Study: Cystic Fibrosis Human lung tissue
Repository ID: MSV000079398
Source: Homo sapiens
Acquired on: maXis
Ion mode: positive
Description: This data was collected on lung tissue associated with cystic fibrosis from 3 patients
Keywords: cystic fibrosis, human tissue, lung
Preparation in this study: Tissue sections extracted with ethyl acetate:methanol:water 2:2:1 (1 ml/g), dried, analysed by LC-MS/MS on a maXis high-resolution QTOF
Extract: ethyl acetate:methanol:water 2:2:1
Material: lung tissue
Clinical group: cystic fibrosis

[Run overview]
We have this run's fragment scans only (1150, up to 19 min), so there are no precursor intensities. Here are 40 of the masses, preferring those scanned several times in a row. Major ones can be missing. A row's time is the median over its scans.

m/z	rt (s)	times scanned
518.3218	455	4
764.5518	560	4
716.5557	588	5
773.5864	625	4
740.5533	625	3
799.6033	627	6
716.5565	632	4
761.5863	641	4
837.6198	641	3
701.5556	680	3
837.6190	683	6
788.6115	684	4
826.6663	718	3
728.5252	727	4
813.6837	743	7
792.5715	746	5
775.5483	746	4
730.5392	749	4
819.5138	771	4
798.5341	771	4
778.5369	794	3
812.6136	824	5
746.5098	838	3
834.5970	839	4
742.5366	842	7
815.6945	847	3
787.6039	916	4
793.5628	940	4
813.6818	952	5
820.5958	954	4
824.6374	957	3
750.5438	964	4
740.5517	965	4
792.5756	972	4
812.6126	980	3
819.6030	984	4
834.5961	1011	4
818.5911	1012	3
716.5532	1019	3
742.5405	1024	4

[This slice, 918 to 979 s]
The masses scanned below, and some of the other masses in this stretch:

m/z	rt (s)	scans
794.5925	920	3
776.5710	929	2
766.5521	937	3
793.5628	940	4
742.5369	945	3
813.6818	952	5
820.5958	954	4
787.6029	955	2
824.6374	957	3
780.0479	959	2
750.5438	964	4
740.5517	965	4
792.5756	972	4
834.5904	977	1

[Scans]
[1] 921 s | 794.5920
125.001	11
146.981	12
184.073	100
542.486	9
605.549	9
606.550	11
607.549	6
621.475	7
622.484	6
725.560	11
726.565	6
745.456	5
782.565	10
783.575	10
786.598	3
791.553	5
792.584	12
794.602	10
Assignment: Best ion formula, uncertain: C42H85NO10P+. A better scan would help confirm this. Confidence 0.53.
Annotated peaks: 605.549 C39H73O4+; 726.565 C38H81NO9P+ loss of C4H4O

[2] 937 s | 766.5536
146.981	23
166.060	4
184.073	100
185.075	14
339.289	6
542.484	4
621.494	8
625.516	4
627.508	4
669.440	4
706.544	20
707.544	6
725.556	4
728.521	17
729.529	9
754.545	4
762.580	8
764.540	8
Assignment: A weak lead: PC 32:0;O2, C40H80NO10P, [M+H]+. Confidence 0.52.
Annotated peaks: 339.289 C21H39O3+; 625.516 C34H74O7P+ loss of C6H7NO3

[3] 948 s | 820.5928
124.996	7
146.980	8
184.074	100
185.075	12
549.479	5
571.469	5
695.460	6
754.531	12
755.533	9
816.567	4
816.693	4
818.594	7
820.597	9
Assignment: Best ion formula, uncertain: C46H88KNO6P+. This ion alone may not settle the call. Confidence 0.65.
Annotated peaks: 754.531 C44H78KNO4P+

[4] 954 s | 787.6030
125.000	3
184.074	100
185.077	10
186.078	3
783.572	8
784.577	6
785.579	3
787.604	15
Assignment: Best ion formula, uncertain: C43H84N2O8P+. This ion alone may not settle the call. Confidence 0.50.

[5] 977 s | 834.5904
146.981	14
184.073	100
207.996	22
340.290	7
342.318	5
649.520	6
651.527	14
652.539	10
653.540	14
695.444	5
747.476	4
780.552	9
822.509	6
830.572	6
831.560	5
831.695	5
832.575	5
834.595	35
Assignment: Best ion formula, uncertain: C46H86NNaO8P+. This ion alone may not settle the call. Confidence 0.84.
Annotated peaks: 342.318 C24H40N+; 834.595 C46H86NNaO8P+ (precursor)

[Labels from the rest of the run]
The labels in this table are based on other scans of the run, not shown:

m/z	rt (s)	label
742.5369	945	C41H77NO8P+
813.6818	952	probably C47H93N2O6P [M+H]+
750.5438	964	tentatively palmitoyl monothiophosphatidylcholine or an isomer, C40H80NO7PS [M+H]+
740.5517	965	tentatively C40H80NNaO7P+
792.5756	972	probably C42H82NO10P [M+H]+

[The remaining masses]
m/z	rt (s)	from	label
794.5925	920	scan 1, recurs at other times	tentatively C42H85NO10P+ (perhaps background, or a peak's tail)
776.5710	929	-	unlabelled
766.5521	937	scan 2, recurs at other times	tentatively PC 32:0;O2, C40H80NO10P [M+H]+ (perhaps background, or a peak's tail)
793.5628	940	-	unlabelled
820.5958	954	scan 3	tentatively C46H88KNO6P+
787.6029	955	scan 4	tentatively C43H84N2O8P+
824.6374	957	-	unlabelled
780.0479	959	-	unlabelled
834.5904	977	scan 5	tentatively C46H86NNaO8P+